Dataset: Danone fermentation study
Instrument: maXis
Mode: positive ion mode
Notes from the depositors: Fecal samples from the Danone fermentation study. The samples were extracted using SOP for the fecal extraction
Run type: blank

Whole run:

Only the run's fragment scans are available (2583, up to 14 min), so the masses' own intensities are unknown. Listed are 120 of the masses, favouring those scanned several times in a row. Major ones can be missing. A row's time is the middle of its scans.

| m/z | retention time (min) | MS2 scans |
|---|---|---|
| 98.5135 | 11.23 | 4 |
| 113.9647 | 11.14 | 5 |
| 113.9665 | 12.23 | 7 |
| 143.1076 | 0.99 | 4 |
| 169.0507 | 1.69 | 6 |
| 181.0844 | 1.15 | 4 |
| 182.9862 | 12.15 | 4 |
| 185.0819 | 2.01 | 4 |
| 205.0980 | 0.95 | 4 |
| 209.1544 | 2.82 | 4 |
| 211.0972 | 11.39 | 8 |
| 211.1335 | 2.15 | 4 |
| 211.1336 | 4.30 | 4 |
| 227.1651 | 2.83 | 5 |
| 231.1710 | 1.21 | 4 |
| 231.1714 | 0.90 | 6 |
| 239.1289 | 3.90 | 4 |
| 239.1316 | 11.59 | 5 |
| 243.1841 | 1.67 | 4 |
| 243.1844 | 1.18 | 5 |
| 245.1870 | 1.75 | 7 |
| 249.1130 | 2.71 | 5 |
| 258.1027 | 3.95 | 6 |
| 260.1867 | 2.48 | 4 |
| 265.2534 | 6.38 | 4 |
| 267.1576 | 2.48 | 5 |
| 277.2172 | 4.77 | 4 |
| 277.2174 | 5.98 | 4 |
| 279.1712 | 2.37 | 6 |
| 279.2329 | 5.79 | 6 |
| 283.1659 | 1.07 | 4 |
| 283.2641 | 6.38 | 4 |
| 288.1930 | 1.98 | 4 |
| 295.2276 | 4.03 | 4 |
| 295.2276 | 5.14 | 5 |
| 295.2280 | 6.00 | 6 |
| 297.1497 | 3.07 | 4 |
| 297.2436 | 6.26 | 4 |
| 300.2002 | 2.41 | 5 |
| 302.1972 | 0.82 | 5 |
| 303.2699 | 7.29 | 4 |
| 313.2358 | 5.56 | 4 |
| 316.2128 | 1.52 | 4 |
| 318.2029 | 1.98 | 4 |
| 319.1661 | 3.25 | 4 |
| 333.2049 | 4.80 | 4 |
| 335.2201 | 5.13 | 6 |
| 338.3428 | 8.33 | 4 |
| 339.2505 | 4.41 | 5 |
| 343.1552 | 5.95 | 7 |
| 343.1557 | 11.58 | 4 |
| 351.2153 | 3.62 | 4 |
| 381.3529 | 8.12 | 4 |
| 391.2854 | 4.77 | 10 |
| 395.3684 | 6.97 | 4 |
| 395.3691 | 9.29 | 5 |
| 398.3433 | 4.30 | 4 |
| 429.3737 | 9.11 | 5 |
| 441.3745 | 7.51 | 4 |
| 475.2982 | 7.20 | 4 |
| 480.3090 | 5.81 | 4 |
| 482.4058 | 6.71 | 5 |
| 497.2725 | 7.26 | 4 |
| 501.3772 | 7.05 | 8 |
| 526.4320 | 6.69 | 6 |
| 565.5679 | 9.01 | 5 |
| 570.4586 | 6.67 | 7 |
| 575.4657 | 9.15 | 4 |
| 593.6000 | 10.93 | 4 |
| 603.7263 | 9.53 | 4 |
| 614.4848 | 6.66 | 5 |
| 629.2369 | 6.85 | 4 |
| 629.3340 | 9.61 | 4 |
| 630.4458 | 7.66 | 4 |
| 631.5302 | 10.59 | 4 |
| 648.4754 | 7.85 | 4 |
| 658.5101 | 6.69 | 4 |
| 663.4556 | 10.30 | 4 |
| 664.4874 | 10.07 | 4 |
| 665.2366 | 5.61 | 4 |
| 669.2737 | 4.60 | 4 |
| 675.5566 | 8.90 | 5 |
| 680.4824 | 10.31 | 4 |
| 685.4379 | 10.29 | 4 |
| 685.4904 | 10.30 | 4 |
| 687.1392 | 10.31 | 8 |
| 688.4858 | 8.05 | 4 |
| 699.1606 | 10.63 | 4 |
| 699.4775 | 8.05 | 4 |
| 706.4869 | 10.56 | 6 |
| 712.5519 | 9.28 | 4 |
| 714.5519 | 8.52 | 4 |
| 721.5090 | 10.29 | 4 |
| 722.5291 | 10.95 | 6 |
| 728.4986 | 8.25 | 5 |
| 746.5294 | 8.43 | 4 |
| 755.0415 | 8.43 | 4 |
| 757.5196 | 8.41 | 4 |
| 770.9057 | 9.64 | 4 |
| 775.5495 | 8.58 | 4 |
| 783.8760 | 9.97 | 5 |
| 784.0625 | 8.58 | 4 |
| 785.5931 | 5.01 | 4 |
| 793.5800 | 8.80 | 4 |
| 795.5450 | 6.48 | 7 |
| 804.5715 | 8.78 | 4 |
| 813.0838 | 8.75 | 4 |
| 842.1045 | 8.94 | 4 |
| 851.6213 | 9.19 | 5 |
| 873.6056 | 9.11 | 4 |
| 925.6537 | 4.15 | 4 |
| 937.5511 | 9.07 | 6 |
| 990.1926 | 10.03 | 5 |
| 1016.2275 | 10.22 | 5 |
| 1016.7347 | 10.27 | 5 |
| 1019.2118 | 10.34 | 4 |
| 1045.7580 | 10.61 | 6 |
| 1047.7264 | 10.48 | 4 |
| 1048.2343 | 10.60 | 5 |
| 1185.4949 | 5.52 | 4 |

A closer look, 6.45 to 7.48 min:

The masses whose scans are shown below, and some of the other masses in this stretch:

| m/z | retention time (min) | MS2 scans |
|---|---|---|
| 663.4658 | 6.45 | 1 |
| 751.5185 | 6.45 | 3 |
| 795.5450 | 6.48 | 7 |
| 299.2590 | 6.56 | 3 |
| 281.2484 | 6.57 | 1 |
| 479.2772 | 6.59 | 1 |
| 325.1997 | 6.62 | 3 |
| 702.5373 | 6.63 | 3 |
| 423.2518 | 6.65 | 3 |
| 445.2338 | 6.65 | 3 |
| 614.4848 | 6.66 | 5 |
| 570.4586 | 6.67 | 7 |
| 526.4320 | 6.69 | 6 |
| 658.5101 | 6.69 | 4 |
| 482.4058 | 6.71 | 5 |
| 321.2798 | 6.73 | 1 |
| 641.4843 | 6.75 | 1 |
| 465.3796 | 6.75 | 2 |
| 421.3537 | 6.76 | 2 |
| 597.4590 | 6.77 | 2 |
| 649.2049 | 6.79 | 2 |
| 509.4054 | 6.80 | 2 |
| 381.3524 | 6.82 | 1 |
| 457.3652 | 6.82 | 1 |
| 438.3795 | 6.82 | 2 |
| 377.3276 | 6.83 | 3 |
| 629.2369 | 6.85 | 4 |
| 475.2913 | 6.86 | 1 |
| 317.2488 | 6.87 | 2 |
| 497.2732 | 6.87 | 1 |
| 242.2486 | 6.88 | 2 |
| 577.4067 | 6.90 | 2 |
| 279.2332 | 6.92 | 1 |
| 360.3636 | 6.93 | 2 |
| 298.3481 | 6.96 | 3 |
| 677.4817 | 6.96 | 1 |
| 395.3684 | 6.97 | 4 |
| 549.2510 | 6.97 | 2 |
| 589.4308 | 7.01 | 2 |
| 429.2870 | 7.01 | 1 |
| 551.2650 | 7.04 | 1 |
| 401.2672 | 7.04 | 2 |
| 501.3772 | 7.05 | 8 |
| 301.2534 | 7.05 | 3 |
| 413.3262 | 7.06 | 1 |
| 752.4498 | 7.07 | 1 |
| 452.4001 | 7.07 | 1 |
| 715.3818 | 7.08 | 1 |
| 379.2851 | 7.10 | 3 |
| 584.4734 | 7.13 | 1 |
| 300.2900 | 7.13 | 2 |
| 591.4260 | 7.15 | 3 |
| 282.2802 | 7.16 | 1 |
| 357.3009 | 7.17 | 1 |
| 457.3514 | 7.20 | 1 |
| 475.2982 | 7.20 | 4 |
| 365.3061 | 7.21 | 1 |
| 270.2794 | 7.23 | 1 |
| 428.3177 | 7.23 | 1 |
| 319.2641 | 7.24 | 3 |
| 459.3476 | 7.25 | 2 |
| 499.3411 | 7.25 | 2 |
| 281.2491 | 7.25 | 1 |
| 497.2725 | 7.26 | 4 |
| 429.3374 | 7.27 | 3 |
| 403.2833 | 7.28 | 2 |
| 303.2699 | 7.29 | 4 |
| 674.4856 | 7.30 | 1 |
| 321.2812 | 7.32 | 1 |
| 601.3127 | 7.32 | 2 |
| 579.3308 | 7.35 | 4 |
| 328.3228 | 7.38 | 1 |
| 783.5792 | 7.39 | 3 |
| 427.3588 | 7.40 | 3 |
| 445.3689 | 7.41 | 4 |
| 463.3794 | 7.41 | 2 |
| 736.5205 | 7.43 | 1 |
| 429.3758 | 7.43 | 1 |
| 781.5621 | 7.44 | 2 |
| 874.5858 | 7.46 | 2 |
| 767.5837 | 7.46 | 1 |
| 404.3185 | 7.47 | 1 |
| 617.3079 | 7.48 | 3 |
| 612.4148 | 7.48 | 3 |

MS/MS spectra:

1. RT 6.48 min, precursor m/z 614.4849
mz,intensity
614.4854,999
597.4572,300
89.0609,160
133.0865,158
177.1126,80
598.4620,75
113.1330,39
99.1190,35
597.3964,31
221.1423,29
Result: [M+NH4]+ of C31H64O10; a weak lead is CCCCCCCCCCCCCOCCOCCOCCOCCOCCOCCOCCOCCOCCO or something close to it. Confidence 0.51. Class: Organooxygen compounds.
Chance of each structure for C31H64O10 [M+NH4]+:
  37% CCCCCCCCCCCCCOCCOCCOCCOCCOCCOCCOCCOCCOCCO
  6% CC(C)CCCCCCCCCCOCCOCCOCCOCCOCCOCCOCCOCCOCCO
  4% CCCCCCCCCCC(C)COCCOCCOCCOCCOCCOCCOCCOCCOCCO
  53% not listed

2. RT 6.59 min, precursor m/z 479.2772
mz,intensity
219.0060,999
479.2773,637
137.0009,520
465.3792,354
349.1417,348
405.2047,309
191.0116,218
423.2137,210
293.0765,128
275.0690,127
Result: Mass differences fit C4H8 to 423.2137.

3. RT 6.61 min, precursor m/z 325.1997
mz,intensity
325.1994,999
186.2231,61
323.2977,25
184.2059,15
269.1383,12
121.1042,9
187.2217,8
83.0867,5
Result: Composition C16H30NaO5+; not identified further. This ion alone may not settle the call.

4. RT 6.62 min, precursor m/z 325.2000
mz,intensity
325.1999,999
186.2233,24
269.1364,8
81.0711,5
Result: Composition C16H30NaO5+; not identified further. This ion alone may not settle the call.

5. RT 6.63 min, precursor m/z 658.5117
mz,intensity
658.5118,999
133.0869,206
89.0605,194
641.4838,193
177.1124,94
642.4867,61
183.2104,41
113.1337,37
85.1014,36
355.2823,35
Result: [M+NH4]+ of C33H68O11; a weak lead is C13-Alcohol-10-ethoxylate, CCCCCCCCCCCCCOCCOCCOCCOCCOCCOCCOCCOCCOCCOCCO or something close to it. Confidence 0.52. Class: Organooxygen compounds.
Chance of each structure for C33H68O11 [M+NH4]+:
  40% C13-Alcohol-10-ethoxylate, CCCCCCCCCCCCCOCCOCCOCCOCCOCCOCCOCCOCCOCCOCCO
  7% CC(C)CCCCCCCCCCOCCOCCOCCOCCOCCOCCOCCOCCOCCOCCO
  53% not listed

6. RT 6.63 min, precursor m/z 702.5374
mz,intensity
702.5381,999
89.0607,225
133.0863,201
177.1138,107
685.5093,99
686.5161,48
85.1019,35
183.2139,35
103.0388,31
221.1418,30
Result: [M+NH4]+ of C35H72O12; a weak lead is CCCCCCCCCCCCCOCCOCCOCCOCCOCCOCCOCCOCCOCCOCCOCCO or something close to it. Confidence 0.51. Class: Organooxygen compounds.
Chance of each structure for C35H72O12 [M+NH4]+:
  41% CCCCCCCCCCCCCOCCOCCOCCOCCOCCOCCOCCOCCOCCOCCOCCO
  7% CC(C)CCCCCCCCCCOCCOCCOCCOCCOCCOCCOCCOCCOCCOCCOCCO
  52% not listed

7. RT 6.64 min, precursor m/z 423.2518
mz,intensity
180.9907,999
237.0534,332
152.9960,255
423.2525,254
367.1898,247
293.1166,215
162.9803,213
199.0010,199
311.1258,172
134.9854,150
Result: [M+H]+ of C20H39O7P, probably dibutyl 2-dibutoxyphosphorylbutanedioate, CCCCOC(=O)CC(C(=O)OCCCC)P(=O)(OCCCC)OCCCC. Confidence 0.76.
Chance of each structure for C20H39O7P [M+H]+:
  76% dibutyl 2-dibutoxyphosphorylbutanedioate, CCCCOC(=O)CC(C(=O)OCCCC)P(=O)(OCCCC)OCCCC
  24% not listed

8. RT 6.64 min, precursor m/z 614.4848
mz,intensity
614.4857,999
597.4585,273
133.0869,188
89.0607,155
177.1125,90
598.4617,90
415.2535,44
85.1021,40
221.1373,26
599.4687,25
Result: [M+NH4]+ of C31H64O10; a weak lead is CCCCCCCCCCCCCOCCOCCOCCOCCOCCOCCOCCOCCOCCO or something close to it. Confidence 0.51. Class: Organooxygen compounds.
Chance of each structure for C31H64O10 [M+NH4]+:
  37% CCCCCCCCCCCCCOCCOCCOCCOCCOCCOCCOCCOCCOCCO
  6% CC(C)CCCCCCCCCCOCCOCCOCCOCCOCCOCCOCCOCCOCCO
  4% CCCCCCCCCCC(C)COCCOCCOCCOCCOCCOCCOCCOCCOCCO
  53% not listed

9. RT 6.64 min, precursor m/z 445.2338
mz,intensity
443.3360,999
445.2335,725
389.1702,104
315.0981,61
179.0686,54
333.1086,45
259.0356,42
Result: Elutes with scan 7, and the two masses fit one molecule, C20H39O7P, as [M+H]+ there and [M+Na]+ here. So this ion is probably C20H39NaO7P+.

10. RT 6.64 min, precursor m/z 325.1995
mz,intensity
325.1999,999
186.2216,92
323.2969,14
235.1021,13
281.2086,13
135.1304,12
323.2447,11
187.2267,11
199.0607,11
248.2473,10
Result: Composition C16H30NaO5+; not identified further. This ion alone may not settle the call.

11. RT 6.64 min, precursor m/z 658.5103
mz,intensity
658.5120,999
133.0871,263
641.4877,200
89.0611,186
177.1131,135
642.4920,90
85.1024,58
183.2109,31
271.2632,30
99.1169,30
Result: [M+NH4]+ of C33H68O11; a weak lead is C13-Alcohol-10-ethoxylate, CCCCCCCCCCCCCOCCOCCOCCOCCOCCOCCOCCOCCOCCOCCO or something close to it. Confidence 0.52. Class: Organooxygen compounds.
Chance of each structure for C33H68O11 [M+NH4]+:
  40% C13-Alcohol-10-ethoxylate, CCCCCCCCCCCCCOCCOCCOCCOCCOCCOCCOCCOCCOCCOCCO
  7% CC(C)CCCCCCCCCCOCCOCCOCCOCCOCCOCCOCCOCCOCCOCCO
  53% not listed

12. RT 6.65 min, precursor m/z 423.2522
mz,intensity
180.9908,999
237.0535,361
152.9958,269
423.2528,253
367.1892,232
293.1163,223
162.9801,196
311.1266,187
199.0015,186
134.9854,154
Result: [M+H]+ of C20H39O7P, probably dibutyl 2-dibutoxyphosphorylbutanedioate, CCCCOC(=O)CC(C(=O)OCCCC)P(=O)(OCCCC)OCCCC. Confidence 0.76.
Chance of each structure for C20H39O7P [M+H]+:
  76% dibutyl 2-dibutoxyphosphorylbutanedioate, CCCCOC(=O)CC(C(=O)OCCCC)P(=O)(OCCCC)OCCCC
  24% not listed

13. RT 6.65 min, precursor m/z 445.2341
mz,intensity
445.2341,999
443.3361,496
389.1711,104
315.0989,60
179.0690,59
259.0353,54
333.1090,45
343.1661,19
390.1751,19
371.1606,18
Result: Appears at about the same time as scan 7, and together they fit one molecule, C20H39O7P, as [M+H]+ there and [M+Na]+ here. That would make the ion C20H39NaO7P+.

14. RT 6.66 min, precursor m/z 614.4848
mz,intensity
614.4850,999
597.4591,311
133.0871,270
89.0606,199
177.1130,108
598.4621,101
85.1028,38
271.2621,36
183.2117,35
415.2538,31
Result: [M+NH4]+ of C31H64O10; a weak lead is CCCCCCCCCCCCCOCCOCCOCCOCCOCCOCCOCCOCCOCCO or something close to it. Confidence 0.51. Class: Organooxygen compounds.
Chance of each structure for C31H64O10 [M+NH4]+:
  37% CCCCCCCCCCCCCOCCOCCOCCOCCOCCOCCOCCOCCOCCO
  6% CC(C)CCCCCCCCCCOCCOCCOCCOCCOCCOCCOCCOCCOCCO
  4% CCCCCCCCCCC(C)COCCOCCOCCOCCOCCOCCOCCOCCOCCO
  53% not listed

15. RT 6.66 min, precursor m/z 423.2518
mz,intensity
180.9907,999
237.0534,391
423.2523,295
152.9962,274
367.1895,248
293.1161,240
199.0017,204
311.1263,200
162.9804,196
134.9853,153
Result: [M+H]+ of C20H39O7P, probably dibutyl 2-dibutoxyphosphorylbutanedioate, CCCCOC(=O)CC(C(=O)OCCCC)P(=O)(OCCCC)OCCCC. Confidence 0.76.
Chance of each structure for C20H39O7P [M+H]+:
  76% dibutyl 2-dibutoxyphosphorylbutanedioate, CCCCOC(=O)CC(C(=O)OCCCC)P(=O)(OCCCC)OCCCC
  24% not listed

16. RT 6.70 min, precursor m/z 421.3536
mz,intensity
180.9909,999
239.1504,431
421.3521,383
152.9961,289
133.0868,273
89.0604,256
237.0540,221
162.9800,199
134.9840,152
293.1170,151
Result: Likely formula C23H48O6 ([M+H]+, ion C23H49O6+). Some main peaks are unassigned, so the spectrum may be mixed.

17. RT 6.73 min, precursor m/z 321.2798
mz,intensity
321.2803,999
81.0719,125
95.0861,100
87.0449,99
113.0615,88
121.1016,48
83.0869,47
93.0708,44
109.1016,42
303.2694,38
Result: Composition C21H37O2+; not identified further. Confidence 1.00.

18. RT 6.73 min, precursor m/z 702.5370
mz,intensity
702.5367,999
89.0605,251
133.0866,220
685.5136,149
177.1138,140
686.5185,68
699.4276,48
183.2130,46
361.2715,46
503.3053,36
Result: [M+NH4]+ of C35H72O12; a weak lead is CCCCCCCCCCCCCOCCOCCOCCOCCOCCOCCOCCOCCOCCOCCOCCO or something close to it. Confidence 0.51. Class: Organooxygen compounds.
Chance of each structure for C35H72O12 [M+NH4]+:
  41% CCCCCCCCCCCCCOCCOCCOCCOCCOCCOCCOCCOCCOCCOCCOCCO
  7% CC(C)CCCCCCCCCCOCCOCCOCCOCCOCCOCCOCCOCCOCCOCCOCCO
  52% not listed

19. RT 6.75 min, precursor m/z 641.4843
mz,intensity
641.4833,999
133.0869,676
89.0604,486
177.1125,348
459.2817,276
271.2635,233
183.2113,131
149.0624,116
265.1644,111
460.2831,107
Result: Appears at about the same time as scan 5, and the two masses fit one molecule, C33H68O11, as [M+NH4]+ there and [M+H]+ here. [M+H]+ of C33H68O11; a weak lead is C13-Alcohol-10-ethoxylate, CCCCCCCCCCCCCOCCOCCOCCOCCOCCOCCOCCOCCOCCOCCO or something close to it. Confidence 0.50. Class: Organooxygen compounds.
Chance of each structure for C33H68O11 [M+H]+:
  34% C13-Alcohol-10-ethoxylate, CCCCCCCCCCCCCOCCOCCOCCOCCOCCOCCOCCOCCOCCOCCO
  3% CC(C)CCCCCCCCCCOCCOCCOCCOCCOCCOCCOCCOCCOCCOCCO
  63% not listed

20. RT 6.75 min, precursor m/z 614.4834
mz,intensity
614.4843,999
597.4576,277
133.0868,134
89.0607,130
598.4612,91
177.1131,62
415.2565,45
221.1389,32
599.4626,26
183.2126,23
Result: [M+NH4]+ of C31H64O10; a weak lead is CCCCCCCCCCCCCOCCOCCOCCOCCOCCOCCOCCOCCOCCO or something close to it. Confidence 0.51. Class: Organooxygen compounds.
Chance of each structure for C31H64O10 [M+NH4]+:
  37% CCCCCCCCCCCCCOCCOCCOCCOCCOCCOCCOCCOCCOCCO
  6% CC(C)CCCCCCCCCCOCCOCCOCCOCCOCCOCCOCCOCCOCCO
  4% CCCCCCCCCCC(C)COCCOCCOCCOCCOCCOCCOCCOCCOCCO
  53% not listed

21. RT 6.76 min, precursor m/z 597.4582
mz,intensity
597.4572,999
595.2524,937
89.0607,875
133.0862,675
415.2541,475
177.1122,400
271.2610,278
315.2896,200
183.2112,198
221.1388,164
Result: Likely formula C31H64O10 ([M+H]+, ion C31H65O10+). Confidence 0.77. Class: Organooxygen compounds.
Chance of each structure for C31H64O10 [M+H]+:
  34% CCCCCCCCCCCCCOCCOCCOCCOCCOCCOCCOCCOCCOCCO
  4% CCCCCCCCCCC(C)COCCOCCOCCOCCOCCOCCOCCOCCOCCO
  4% CC(C)CCCCCCCCCCOCCOCCOCCOCCOCCOCCOCCOCCOCCO
  3% CCCCCCCC(CCCCC)OCCOCCOCCOCCOCCOCCOCCOCCOCCO
  55% not listed

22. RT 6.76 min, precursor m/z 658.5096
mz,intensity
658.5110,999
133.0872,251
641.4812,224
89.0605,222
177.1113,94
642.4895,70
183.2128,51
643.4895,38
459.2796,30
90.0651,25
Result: [M+NH4]+ of C33H68O11; a weak lead is C13-Alcohol-10-ethoxylate, CCCCCCCCCCCCCOCCOCCOCCOCCOCCOCCOCCOCCOCCOCCO or something close to it. Confidence 0.51. Class: Organooxygen compounds. A better scan would help confirm this.
Chance of each structure for C33H68O11 [M+NH4]+:
  31% C13-Alcohol-10-ethoxylate, CCCCCCCCCCCCCOCCOCCOCCOCCOCCOCCOCCOCCOCCOCCO
  69% not listed

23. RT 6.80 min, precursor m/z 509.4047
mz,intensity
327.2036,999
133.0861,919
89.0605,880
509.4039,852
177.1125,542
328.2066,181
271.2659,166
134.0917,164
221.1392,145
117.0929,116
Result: Likely formula C27H56O8 ([M+H]+, ion C27H57O8+). Confidence 0.88.
Chance of each structure for C27H56O8 [M+H]+:
  27% CCCCCCCCCCCCCOCCOCCOCCOCCOCCOCCOCCO
  11% CC(C)CCCCCCCCCCOCCOCCOCCOCCOCCOCCOCCO
  62% not listed

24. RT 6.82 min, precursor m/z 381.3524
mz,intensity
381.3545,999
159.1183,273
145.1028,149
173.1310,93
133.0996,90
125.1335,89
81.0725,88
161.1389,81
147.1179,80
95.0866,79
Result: Ion formula probably C28H45+.

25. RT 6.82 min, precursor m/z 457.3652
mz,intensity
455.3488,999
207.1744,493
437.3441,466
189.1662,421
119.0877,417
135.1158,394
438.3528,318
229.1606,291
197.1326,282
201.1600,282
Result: Ion formula probably C30H49O3+. A better scan would help confirm this.

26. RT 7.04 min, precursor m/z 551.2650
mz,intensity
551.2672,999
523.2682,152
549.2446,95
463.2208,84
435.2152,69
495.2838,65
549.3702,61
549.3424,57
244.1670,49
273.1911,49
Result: Unknown.

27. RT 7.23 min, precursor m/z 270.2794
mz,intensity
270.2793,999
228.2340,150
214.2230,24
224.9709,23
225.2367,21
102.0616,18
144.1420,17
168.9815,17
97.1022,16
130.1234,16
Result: Likely formula C17H35NO ([M+H]+, ion C17H36NO+). Confidence 0.93.
Chance of each structure for C17H35NO [M+H]+:
  17% N-propyltetradecanamide, CCCCCCCCCCCCCC(=O)NCCC
  83% not listed

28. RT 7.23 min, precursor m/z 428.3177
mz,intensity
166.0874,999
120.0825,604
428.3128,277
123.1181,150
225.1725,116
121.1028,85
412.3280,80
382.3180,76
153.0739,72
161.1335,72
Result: Likely formula C27H41NO3 ([M+H]+, ion C27H42NO3+). Confidence 0.94. Class: Carboxylic acids and derivatives.

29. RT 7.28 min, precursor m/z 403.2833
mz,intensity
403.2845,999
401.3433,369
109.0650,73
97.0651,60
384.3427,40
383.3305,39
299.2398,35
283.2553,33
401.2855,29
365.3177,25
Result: Ion formula probably C25H39O4+. A better scan would help confirm this.

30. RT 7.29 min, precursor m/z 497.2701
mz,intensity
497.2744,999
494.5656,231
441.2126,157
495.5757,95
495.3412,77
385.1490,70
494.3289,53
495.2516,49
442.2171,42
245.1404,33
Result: Ion formula probably C28H42NaO4S+. A better scan would help confirm this.

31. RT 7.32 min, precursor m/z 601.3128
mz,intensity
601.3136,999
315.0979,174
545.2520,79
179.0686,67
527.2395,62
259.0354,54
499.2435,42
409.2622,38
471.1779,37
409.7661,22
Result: Likely formula C28H51O10P ([M+Na]+, ion C28H51NaO10P+). Confidence 0.82.

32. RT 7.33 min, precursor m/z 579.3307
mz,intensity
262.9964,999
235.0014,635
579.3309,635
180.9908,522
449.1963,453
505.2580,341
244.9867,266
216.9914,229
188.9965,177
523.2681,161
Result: Appears at about the same time as scan 31, and together they fit one molecule, C28H51O10P, as [M+Na]+ there and [M+H]+ here. The ion is then C28H52O10P+.

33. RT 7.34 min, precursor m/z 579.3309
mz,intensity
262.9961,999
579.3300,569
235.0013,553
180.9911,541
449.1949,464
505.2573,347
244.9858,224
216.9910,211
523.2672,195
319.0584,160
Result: Appears at about the same time as scan 31, and the two masses fit one molecule, C28H51O10P, as [M+Na]+ there and [M+H]+ here. The ion is then C28H52O10P+.

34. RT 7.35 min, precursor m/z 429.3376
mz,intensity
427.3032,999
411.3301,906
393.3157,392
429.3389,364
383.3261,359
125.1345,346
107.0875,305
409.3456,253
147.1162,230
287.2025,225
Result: Composition C28H45O3+; not identified further.

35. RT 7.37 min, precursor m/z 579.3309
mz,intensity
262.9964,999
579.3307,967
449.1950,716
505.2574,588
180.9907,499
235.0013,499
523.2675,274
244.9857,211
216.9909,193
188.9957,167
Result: Comes out with scan 31, and the two masses fit one molecule, C28H51O10P, as [M+Na]+ there and [M+H]+ here. That would make the ion C28H52O10P+.

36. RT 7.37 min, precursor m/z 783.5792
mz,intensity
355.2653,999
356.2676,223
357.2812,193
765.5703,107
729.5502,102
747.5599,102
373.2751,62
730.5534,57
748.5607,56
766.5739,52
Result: [M+H]+ of C48H78O8; a weak lead is CC(CCC(=O)O)C1CCC2C3C(O)CC4CC(OC(=O)CCC(C)C5CCC6C7C(O)CC8CC(O)CCC8(C)C7CC(O)C56C)CCC4(C)C3CCC12C or something close to it. Confidence 0.51.
Chance of each structure for C48H78O8 [M+H]+:
  42% CC(CCC(=O)O)C1CCC2C3C(O)CC4CC(OC(=O)CCC(C)C5CCC6C7C(O)CC8CC(O)CCC8(C)C7CC(O)C56C)CCC4(C)C3CCC12C
  12% CC(CCC(=O)OC1CCC2(C)C(C1)CC(O)C1C2CC(O)C2(C)C(C(C)CCC(=O)O)CCC12)C1CCC2C3CCC4CC(O)CCC4(C)C3CC(O)C12C
  7% CC(CCC(=O)OC1CCC2(C)C(C1)CC(O)C1C2CC(O)C2(C)C(C(C)CCC(=O)O)CCC12)C1CCC2C3C(O)CC4CC(O)CCC4(C)C3CCC12C
  39% not listed

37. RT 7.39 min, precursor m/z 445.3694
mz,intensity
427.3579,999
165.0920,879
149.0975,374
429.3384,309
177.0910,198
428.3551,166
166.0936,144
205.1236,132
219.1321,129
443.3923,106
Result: Composition C29H49O3+; not identified further. A better scan would help confirm this. Confidence 0.93.

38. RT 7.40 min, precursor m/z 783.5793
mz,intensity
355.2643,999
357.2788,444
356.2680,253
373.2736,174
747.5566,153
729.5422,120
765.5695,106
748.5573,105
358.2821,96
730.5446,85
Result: [M+H]+ of C48H78O8; a weak lead is CC(CCC(=O)O)C1CCC2C3C(O)CC4CC(OC(=O)CCC(C)C5CCC6C7C(O)CC8CC(O)CCC8(C)C7CC(O)C56C)CCC4(C)C3CCC12C or something close to it. Confidence 0.51.
Chance of each structure for C48H78O8 [M+H]+:
  42% CC(CCC(=O)O)C1CCC2C3C(O)CC4CC(OC(=O)CCC(C)C5CCC6C7C(O)CC8CC(O)CCC8(C)C7CC(O)C56C)CCC4(C)C3CCC12C
  12% CC(CCC(=O)OC1CCC2(C)C(C1)CC(O)C1C2CC(O)C2(C)C(C(C)CCC(=O)O)CCC12)C1CCC2C3CCC4CC(O)CCC4(C)C3CC(O)C12C
  7% CC(CCC(=O)OC1CCC2(C)C(C1)CC(O)C1C2CC(O)C2(C)C(C(C)CCC(=O)O)CCC12)C1CCC2C3C(O)CC4CC(O)CCC4(C)C3CCC12C
  39% not listed

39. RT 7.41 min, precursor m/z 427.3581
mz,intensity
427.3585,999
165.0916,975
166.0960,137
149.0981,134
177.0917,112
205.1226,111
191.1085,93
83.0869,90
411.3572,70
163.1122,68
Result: Composition C29H47O2+; not identified further. Confidence 0.94. Class: Prenol lipids.

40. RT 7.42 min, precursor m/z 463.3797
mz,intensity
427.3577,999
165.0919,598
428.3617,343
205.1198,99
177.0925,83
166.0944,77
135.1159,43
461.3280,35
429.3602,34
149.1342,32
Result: Ion formula probably C29H51O4+. A better scan would help confirm this. Confidence 0.82.

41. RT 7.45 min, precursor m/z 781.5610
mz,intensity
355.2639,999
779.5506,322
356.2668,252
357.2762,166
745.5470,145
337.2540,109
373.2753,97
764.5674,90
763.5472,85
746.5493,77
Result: Likely formula C48H76O8 ([M+H]+, ion C48H77O8+). Confidence 0.78. Class: Steroids and steroid derivatives.

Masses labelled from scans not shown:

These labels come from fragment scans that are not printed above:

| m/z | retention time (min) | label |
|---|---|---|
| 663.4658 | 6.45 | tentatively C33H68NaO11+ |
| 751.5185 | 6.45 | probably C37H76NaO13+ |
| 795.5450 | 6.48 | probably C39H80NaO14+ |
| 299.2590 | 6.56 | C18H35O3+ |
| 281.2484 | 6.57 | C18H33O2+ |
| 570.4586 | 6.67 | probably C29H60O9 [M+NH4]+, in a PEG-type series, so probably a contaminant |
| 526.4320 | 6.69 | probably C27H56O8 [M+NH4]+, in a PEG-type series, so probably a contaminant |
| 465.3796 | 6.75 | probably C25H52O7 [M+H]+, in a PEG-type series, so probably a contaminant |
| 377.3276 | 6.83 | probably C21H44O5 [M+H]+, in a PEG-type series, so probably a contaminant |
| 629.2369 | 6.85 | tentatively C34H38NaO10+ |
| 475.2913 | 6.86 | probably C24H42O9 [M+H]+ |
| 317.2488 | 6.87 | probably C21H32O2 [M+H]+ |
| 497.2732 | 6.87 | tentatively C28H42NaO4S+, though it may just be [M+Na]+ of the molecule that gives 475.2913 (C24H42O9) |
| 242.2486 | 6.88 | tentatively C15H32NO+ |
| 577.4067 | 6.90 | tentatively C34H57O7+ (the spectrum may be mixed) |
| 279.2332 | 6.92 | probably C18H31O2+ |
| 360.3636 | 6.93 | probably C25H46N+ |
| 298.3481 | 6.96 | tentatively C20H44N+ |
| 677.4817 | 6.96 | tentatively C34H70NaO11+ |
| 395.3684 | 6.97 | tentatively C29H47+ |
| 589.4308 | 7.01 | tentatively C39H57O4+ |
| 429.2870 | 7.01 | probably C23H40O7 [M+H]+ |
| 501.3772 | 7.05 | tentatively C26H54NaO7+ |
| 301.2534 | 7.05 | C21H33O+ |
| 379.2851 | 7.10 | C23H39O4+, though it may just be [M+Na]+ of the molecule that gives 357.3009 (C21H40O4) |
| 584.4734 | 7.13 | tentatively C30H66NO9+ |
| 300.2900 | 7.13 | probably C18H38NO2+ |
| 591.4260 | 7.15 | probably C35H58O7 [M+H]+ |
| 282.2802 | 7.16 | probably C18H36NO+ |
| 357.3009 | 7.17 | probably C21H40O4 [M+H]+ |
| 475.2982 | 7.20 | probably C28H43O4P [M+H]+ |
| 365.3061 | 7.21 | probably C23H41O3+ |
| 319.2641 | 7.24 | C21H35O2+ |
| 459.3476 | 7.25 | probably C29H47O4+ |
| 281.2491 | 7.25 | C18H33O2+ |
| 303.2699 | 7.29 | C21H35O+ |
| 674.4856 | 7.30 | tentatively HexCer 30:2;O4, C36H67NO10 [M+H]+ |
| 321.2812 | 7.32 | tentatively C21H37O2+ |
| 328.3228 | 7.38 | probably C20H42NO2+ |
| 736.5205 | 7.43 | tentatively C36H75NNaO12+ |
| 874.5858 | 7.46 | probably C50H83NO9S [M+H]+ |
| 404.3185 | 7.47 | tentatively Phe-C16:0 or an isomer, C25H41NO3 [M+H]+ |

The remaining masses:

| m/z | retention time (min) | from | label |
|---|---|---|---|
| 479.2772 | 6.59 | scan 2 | unlabelled |
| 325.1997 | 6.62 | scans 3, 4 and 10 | probably C16H30NaO5+ |
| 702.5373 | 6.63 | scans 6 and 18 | tentatively CCCCCCCCCCCCCOCCOCCOCCOCCOCCOCCOCCOCCOCCOCCOCCO or an isomer, C35H72O12 [M+NH4]+, usually a lab contaminant |
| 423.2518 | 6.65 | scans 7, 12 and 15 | likely dibutyl 2-dibutoxyphosphorylbutanedioate, C20H39O7P [M+H]+, usually a lab contaminant |
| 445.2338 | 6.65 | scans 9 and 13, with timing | probably [M+Na]+ of the molecule that gives 423.2518 (likely dibutyl 2-dibutoxyphosphorylbutanedioate), usually a lab contaminant |
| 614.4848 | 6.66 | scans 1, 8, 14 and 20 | tentatively CCCCCCCCCCCCCOCCOCCOCCOCCOCCOCCOCCOCCOCCO or an isomer, C31H64O10 [M+NH4]+, usually a lab contaminant |
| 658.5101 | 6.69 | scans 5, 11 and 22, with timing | probably [M+NH4]+ of the molecule that gives 641.4843 (tentatively C13-Alcohol-10-ethoxylate or an isomer), usually a lab contaminant |
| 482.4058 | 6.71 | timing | probably [M+NH4]+ of the molecule that gives 465.3796 (C25H52O7), in a PEG-type series, so probably a contaminant |
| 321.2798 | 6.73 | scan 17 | C21H37O2+ |
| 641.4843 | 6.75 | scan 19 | tentatively C13-Alcohol-10-ethoxylate or an isomer, C33H68O11 [M+H]+, usually a lab contaminant |
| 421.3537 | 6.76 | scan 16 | probably C23H48O6 [M+H]+ (the spectrum may be mixed), in a PEG-type series, so probably a contaminant |
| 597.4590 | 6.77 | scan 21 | probably C31H64O10 [M+H]+, in a PEG-type series, so probably a contaminant |
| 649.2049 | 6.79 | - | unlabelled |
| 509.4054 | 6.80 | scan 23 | probably C27H56O8 [M+H]+, in a PEG-type series, so probably a contaminant |
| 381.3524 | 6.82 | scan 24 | tentatively C28H45+ |
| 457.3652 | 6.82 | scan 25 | tentatively C30H49O3+ |
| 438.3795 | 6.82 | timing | probably [M+NH4]+ of the molecule that gives 421.3537 (C23H48O6), in a PEG-type series, so probably a contaminant |
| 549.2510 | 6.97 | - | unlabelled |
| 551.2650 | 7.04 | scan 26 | unlabelled |
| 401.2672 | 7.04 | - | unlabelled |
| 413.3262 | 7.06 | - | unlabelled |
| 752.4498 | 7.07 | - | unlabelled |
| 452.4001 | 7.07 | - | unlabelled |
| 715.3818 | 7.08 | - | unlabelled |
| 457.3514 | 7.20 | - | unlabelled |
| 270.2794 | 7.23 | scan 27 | probably C17H35NO [M+H]+ |
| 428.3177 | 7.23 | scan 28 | probably C27H41NO3 [M+H]+ |
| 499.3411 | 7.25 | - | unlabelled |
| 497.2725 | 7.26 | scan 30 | tentatively C28H42NaO4S+ |
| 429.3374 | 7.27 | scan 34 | probably C28H45O3+ |
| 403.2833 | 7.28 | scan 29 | tentatively C25H39O4+ |
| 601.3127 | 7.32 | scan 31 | probably C28H51O10P [M+Na]+ |
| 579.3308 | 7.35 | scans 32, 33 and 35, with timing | probably [M+H]+ of the molecule that gives 601.3127 (C28H51O10P) |
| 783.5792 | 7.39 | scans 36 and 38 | tentatively CC(CCC(=O)O)C1CCC2C3C(O)CC4CC(OC(=O)CCC(C)C5CCC6C7C(O)CC8CC(O)CCC8(C)C7CC(O)C56C)CCC4(C)C3CCC12C or an isomer, C48H78O8 [M+H]+ |
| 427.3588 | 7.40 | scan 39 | C29H47O2+ |
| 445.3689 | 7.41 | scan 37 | probably C29H49O3+ |
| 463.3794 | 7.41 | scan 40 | tentatively C29H51O4+ |
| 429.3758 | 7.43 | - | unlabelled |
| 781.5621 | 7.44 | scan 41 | probably C48H76O8 [M+H]+ |
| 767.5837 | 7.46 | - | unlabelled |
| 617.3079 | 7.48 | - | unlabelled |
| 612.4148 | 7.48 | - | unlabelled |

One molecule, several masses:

- At 6.65 min, 2 masses probably come from one molecule, likely dibutyl 2-dibutoxyphosphorylbutanedioate (C20H39O7P), usually a lab contaminant: 423.2518 [M+H]+ and 445.2338 [M+Na]+.
- At 6.75 min, 2 masses probably come from one molecule, tentatively C13-Alcohol-10-ethoxylate or an isomer (C33H68O11), usually a lab contaminant: 641.4843 [M+H]+ and 658.5101 [M+NH4]+.
- At 6.75 min, 2 masses probably come from one molecule, C25H52O7, in a PEG-type series, so probably a contaminant: 465.3796 [M+H]+ and 482.4058 [M+NH4]+.
- At 6.76 min, 2 masses probably come from one molecule, C23H48O6, in a PEG-type series, so probably a contaminant: 421.3537 [M+H]+ and 438.3795 [M+NH4]+.
- At 7.32 min, 2 masses probably come from one molecule, C28H51O10P: 601.3127 [M+Na]+ and 579.3308 [M+H]+.